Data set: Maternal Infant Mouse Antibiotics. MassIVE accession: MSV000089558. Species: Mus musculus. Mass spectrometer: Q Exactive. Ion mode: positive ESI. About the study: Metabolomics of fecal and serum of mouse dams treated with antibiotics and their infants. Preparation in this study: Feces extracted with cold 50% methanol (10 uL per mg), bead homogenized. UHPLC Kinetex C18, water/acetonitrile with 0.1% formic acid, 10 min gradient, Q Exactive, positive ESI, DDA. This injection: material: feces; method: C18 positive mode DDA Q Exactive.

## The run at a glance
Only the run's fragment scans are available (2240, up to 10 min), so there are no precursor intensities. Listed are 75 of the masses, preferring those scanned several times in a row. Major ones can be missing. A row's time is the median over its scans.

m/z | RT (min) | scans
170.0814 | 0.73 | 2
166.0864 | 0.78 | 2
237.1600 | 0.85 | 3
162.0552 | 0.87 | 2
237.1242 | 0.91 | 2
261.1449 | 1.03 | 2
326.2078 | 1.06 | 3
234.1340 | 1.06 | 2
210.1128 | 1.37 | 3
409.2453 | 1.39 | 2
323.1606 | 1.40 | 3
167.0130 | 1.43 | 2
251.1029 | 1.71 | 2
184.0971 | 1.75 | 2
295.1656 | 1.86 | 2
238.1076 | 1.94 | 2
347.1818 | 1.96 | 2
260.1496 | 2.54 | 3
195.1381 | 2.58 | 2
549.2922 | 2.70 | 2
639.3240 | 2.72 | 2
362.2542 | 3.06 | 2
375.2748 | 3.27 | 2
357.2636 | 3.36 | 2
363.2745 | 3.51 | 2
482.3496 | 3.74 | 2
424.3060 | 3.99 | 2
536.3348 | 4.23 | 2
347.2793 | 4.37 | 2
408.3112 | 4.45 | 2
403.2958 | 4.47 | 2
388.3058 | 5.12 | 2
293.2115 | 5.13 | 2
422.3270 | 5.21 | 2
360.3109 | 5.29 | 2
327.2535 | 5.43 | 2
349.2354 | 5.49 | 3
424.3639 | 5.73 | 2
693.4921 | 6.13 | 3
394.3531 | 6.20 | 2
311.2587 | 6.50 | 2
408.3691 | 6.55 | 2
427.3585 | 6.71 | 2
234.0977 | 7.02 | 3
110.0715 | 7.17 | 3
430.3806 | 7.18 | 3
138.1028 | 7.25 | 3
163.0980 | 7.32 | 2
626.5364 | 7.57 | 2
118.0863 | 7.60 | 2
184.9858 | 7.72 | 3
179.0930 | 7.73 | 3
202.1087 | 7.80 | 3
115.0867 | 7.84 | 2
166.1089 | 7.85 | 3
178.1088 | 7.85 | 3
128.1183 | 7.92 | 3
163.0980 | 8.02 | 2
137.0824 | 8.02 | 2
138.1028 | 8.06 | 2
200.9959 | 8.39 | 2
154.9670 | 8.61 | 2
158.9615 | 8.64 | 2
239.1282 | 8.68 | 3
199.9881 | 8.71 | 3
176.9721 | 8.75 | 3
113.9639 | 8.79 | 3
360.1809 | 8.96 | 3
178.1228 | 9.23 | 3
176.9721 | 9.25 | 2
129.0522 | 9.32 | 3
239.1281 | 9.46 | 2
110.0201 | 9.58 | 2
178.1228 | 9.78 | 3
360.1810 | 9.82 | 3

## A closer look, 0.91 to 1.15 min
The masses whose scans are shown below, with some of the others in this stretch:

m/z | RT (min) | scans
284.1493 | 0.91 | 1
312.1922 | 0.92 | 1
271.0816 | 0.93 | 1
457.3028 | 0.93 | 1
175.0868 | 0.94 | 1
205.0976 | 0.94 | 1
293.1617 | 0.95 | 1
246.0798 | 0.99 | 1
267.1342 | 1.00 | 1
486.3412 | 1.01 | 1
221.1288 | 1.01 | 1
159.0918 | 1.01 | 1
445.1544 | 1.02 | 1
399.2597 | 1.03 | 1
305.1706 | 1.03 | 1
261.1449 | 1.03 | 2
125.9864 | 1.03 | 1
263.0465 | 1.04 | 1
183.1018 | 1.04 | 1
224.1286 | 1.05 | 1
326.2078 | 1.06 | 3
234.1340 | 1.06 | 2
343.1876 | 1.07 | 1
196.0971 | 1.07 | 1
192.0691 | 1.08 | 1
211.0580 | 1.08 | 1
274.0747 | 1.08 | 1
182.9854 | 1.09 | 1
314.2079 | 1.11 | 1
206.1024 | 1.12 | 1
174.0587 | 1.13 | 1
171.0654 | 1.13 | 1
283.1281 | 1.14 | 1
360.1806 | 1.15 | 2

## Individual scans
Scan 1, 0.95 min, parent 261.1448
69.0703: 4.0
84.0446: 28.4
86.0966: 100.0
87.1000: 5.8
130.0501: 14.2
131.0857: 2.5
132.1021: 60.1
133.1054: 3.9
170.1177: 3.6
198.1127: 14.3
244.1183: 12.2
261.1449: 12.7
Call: Level 2: gamma-Glutamylleucine | C11H20N2O5 | [M+H]+ | CC(C)CC(N=C(O)CCC(N)C(=O)O)C(=O)O Regioisomers cannot be ruled out by MS2. Belongs to Organic acids and derivatives > Carboxylic acids and derivatives.
Annotated peaks: 261.1449: precursor | 244.1183: C11H18NO5+ | 198.1127: C10H16NO3+ | 170.1177: C9H16NO2+ | 132.1021: C6H14NO2+ | 130.0501: C5H8NO3+ | 86.0966: C5H12N+ | 84.0446: C4H6NO+

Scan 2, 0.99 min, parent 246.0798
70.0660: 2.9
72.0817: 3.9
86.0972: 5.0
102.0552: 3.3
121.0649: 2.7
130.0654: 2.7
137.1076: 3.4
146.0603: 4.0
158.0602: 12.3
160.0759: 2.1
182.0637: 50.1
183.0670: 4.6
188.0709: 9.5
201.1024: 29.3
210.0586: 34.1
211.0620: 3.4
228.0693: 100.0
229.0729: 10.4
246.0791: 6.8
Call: C10H16NO4S+; most likely C10H15NO4S as [M+H]+. No structure assigned.
Annotated peaks: 246.0791: precursor | 228.0693: C10H14NO3S+ | 210.0586: C10H12NO2S+ | 182.0637: C9H12NOS+ | 158.0602: C10H8NO+ | 86.0972: C5H12N+

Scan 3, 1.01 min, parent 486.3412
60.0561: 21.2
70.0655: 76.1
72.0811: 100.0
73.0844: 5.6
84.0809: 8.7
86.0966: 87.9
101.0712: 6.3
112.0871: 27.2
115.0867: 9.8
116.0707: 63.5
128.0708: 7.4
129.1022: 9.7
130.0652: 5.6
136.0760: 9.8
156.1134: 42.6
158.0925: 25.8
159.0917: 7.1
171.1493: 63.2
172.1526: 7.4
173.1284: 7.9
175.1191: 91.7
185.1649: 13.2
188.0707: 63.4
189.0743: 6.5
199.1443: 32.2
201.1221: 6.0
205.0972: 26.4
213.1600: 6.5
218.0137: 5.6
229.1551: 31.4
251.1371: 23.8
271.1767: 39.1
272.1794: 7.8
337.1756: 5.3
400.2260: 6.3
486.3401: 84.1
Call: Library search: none. No formula scored well. Fragments with one fitting formula: 173.1284 C8H17N2O2+, 171.1493 C9H19N2O+, 159.0917 C10H11N2+, 158.0925 C6H12N3O2+, 156.1134 C7H14N3O+, 136.0760 C8H10NO+, 130.0652 C9H8N+, 129.1022 C6H13N2O+, 128.0708 C6H10NO2+, 116.0707 C5H10NO2+, 115.0867 C5H11N2O+, 112.0871 C5H10N3+, 101.0712 C4H9N2O+, 86.0966 C5H12N+, 84.0809 C5H10N+, 72.0811 C4H10N+, 70.0655 C4H8N+. Often a marker: 86.0966 (leucine or isoleucine immonium), 70.0655 (proline immonium); isomers are possible.

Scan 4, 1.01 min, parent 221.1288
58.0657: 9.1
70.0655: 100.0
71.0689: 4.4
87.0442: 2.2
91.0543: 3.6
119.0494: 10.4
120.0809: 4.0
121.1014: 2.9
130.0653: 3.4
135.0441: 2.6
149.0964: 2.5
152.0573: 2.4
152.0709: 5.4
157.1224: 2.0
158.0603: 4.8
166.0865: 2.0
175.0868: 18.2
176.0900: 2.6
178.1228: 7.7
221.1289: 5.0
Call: C12H17N2O2+; most likely C12H16N2O2 as [M+H]+. No structure assigned.
Annotated peaks: 221.1289: precursor | 178.1228: C11H16NO+ | 175.0868: C10H11N2O+ | 158.0603: C10H8NO+ | 152.0709: C8H10NO2+ | 119.0494: C8H7O+ | 70.0655: C4H8N+ | 58.0657: C3H8N+

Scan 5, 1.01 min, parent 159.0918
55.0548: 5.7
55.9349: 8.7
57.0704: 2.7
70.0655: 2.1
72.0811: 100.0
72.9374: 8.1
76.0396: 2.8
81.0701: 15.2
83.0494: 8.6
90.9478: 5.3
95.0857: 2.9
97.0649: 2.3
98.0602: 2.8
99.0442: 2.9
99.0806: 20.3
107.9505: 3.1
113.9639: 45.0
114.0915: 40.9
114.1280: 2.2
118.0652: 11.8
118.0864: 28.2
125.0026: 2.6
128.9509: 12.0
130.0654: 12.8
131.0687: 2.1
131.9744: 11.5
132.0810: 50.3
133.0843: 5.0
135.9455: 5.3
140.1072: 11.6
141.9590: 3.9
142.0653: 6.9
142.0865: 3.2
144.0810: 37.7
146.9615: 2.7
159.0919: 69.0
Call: Tentative composition C10H11N2+.

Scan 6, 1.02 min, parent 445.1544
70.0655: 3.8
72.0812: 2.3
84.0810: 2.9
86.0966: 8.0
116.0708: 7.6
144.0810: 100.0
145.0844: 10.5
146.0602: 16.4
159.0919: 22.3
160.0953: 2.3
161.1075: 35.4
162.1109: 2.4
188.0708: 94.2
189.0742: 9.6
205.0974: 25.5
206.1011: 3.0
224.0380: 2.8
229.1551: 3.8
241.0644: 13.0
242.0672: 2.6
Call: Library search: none. Tentative formulas, best first: C21H25N4O5S+, score 0.83. Top candidate: [M+H]+ of C21H24N4O5S. Assuming C21H25N4O5S+: peaks explained: 205.0974 C11H13N2O2+, 188.0708 C11H10NO2+, 161.1075 C10H13N2+, 159.0919 C10H11N2+, 146.0602 C9H8NO+, 144.0810 C10H10N+, 116.0708 C5H10NO2+, 86.0966 C5H12N+.

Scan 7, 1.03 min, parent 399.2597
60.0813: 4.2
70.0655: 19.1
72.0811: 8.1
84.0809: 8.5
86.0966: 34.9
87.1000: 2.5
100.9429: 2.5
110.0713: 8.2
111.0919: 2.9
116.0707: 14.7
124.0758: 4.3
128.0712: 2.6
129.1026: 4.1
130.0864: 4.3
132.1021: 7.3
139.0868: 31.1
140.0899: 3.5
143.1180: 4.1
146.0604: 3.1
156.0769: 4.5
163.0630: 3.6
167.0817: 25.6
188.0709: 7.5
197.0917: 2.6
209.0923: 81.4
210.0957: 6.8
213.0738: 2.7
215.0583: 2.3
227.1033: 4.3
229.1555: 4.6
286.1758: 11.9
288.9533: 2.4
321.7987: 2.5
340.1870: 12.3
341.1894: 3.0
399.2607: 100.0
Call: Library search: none. No formula scored well. Precursor loses C3H9N to 340.1870. Fragments with one fitting formula: 167.0817 C8H11N2O2+, 156.0769 C6H10N3O2+, 143.1180 C7H15N2O+, 139.0868 C7H11N2O+, 132.1021 C6H14NO2+, 130.0864 C6H12NO2+, 129.1026 C6H13N2O+, 124.0758 C7H10NO+, 116.0707 C5H10NO2+, 110.0713 C5H8N3+, 86.0966 C5H12N+, 84.0809 C5H10N+, 72.0811 C4H10N+, 70.0655 C4H8N+, 60.0813 C3H10N+. Often a marker: 86.0966 (leucine or isoleucine immonium), 70.0655 (proline immonium); isomers are possible.

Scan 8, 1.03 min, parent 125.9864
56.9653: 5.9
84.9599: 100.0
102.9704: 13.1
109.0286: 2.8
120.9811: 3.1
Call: Probably not a sample metabolite as such: calcium adduct ion, CaC3H4NO2+.

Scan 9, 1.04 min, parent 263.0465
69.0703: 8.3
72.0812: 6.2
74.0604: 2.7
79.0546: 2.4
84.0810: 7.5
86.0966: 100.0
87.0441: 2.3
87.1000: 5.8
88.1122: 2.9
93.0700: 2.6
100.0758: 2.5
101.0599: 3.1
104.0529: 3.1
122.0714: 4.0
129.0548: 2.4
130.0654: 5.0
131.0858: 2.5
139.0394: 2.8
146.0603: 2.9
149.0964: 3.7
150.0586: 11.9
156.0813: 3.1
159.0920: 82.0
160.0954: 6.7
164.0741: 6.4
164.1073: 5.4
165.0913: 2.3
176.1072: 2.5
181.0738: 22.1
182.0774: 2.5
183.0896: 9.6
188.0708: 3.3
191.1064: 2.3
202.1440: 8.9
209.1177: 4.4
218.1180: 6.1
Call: C10H12N2NaO3S+; most likely C10H12N2O3S as [M+Na]+. No structure assigned.

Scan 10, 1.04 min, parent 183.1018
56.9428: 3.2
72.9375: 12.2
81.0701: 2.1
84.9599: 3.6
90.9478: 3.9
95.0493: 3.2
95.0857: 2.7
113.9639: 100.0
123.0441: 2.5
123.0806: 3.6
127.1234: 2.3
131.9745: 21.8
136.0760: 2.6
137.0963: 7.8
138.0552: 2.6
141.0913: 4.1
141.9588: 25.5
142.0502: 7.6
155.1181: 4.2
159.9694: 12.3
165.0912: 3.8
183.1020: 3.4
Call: Reads as inorganic or metal-containing ion.

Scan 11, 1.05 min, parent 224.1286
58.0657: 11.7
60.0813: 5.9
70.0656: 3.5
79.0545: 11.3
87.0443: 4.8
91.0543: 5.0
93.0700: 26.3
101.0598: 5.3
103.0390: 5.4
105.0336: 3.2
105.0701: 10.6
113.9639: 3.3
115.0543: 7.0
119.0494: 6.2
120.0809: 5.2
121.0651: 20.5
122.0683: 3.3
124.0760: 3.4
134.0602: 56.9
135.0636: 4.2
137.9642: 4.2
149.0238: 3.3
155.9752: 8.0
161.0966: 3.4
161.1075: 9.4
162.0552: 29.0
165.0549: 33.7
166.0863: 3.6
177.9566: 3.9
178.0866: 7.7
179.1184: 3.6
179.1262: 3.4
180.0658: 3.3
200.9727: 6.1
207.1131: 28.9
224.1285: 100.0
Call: Ion formula C12H18NO3+; adduct and structure open.
Annotated peaks: 224.1285: precursor | 180.0658: C9H10NO3+ | 178.0866: C10H12NO2+ | 166.0863: C9H12NO2+ | 165.0549: C9H9O3+ | 162.0552: C9H8NO2+ | 161.0966: C11H13O+ | 134.0602: C8H8NO+ | 124.0760: C7H10NO+ | 121.0651: C8H9O+ | 120.0809: C8H10N+ | 119.0494: C8H7O+ | 115.0543: C9H7+ | 105.0701: C8H9+ | 105.0336: C7H5O+ | 103.0390: C4H7O3+ | 101.0598: C5H9O2+ | 93.0700: C7H9+ | 91.0543: C7H7+ | 87.0443: C4H7O2+ | 79.0545: C6H7+ | 70.0656: C4H8N+ | 60.0813: C3H10N+ | 58.0657: C3H8N+

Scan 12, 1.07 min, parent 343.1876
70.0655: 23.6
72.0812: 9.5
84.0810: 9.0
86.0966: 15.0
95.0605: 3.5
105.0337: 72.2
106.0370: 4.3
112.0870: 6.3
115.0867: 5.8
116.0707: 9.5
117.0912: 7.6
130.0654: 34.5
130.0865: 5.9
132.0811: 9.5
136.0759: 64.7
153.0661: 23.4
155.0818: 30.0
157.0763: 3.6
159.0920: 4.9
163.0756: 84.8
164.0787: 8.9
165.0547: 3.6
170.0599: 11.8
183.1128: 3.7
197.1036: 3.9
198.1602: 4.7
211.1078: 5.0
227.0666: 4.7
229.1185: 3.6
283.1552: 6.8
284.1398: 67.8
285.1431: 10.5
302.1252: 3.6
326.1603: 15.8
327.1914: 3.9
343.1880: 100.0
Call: Tentative composition C17H23N6O2+.
Annotated peaks: 343.1880: precursor | 284.1398: C16H18N3O2+ | 283.1552: C16H19N4O+ | 197.1036: C8H13N4O2+ | 183.1128: C9H15N2O2+ | 170.0599: C11H8NO+ | 163.0756: C10H11O2+ | 159.0920: C10H11N2+ | 157.0763: C10H9N2+ | 155.0818: C7H11N2O2+ | 153.0661: C7H9N2O2+ | 136.0759: C8H10NO+ | 132.0811: C9H10N+ | 130.0865: C6H12NO2+ | 130.0654: C9H8N+ | 117.0912: C6H13O2+ | 116.0707: C5H10NO2+ | 115.0867: C5H11N2O+ | 112.0870: C5H10N3+ | 105.0337: C7H5O+ | 95.0605: C5H7N2+ | 86.0966: C5H12N+ | 84.0810: C5H10N+ | 72.0812: C4H10N+ | 70.0655: C4H8N+
Ranked candidates for C17H22N6O2 [M+H]+: 0.23 NC(N)=NCCCC1NC(=O)C(Cc2c[nH]c3ccccc23)NC1=O | 0.77 not listed

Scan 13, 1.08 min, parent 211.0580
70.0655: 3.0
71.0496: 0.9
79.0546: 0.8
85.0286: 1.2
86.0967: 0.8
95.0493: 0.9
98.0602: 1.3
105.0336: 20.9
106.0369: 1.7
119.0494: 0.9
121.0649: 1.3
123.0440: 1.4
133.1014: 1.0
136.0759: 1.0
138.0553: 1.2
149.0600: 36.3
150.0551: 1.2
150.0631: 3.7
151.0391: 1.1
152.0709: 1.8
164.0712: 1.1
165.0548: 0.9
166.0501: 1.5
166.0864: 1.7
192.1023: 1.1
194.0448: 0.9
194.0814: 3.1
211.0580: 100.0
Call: Ion formula C8H12NaO5+; adduct and structure open. This ion alone may not settle the call.

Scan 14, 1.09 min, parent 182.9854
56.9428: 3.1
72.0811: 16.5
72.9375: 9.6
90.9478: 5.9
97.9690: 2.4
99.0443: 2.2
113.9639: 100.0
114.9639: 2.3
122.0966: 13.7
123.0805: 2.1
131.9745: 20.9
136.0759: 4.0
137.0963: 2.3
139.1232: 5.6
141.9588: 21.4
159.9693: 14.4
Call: Reads as inorganic or metal-containing ion.

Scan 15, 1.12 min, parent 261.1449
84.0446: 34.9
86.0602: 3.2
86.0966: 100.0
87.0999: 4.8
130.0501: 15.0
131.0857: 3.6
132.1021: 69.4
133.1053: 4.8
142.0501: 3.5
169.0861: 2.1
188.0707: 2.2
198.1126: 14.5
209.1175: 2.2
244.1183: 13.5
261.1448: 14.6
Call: [M+H]+ of gamma-Glutamylleucine (C11H20N2O5); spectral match. CC(C)CC(N=C(O)CCC(N)C(=O)O)C(=O)O Stereochemistry is not determined. Belongs to Organic acids and derivatives / Carboxylic acids and derivatives.
Annotated peaks: 261.1448: precursor | 244.1183: C11H18NO5+ | 198.1126: C10H16NO3+ | 169.0861: C9H13O3+ | 142.0501: C6H8NO3+ | 132.1021: C6H14NO2+ | 130.0501: C5H8NO3+ | 86.0966: C5H12N+ | 86.0602: C4H8NO+ | 84.0446: C4H6NO+

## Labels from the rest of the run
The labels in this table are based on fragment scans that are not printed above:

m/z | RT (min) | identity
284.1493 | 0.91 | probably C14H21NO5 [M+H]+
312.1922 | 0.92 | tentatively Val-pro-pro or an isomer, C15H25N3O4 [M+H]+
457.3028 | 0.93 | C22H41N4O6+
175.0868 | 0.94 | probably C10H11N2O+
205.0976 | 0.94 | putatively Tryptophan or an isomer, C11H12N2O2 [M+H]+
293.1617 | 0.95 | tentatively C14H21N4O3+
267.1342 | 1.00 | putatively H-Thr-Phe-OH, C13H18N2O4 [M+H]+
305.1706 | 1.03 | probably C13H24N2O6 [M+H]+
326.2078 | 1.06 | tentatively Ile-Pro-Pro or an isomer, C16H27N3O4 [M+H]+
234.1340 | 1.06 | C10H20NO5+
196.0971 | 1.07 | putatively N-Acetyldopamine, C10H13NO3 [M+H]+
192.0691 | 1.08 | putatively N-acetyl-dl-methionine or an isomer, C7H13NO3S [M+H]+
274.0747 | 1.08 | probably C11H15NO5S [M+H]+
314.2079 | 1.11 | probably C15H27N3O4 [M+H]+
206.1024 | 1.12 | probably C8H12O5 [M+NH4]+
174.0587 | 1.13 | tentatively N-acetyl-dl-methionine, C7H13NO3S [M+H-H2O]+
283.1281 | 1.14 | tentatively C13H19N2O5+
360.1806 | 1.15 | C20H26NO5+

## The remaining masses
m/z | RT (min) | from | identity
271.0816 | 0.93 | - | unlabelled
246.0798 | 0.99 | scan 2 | probably C10H15NO4S [M+H]+
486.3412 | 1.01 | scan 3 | unlabelled
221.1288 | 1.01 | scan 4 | probably C12H16N2O2 [M+H]+
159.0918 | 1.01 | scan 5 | tentatively C10H11N2+
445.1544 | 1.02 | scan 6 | unlabelled
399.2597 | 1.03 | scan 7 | unlabelled
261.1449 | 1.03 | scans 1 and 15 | putatively gamma-Glutamylleucine or an isomer, C11H20N2O5 [M+H]+
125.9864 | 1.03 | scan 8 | probably a calcium adduct ion
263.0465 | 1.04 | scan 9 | probably C10H12N2O3S [M+Na]+
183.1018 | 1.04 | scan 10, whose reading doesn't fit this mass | unlabelled
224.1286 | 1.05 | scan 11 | C12H18NO3+
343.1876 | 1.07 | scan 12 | tentatively C17H23N6O2+
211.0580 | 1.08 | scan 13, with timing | probably [M+Na]+ of the molecule that gives 206.1024 (C8H12O5)
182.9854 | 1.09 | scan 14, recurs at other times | probably an inorganic or metal-containing ion (perhaps background, or a peak's tail)
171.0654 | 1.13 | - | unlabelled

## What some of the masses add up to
- At 1.12 min, 2 masses probably come from one molecule, C8H12O5: 206.1024 [M+NH4]+ and 211.0580 [M+Na]+.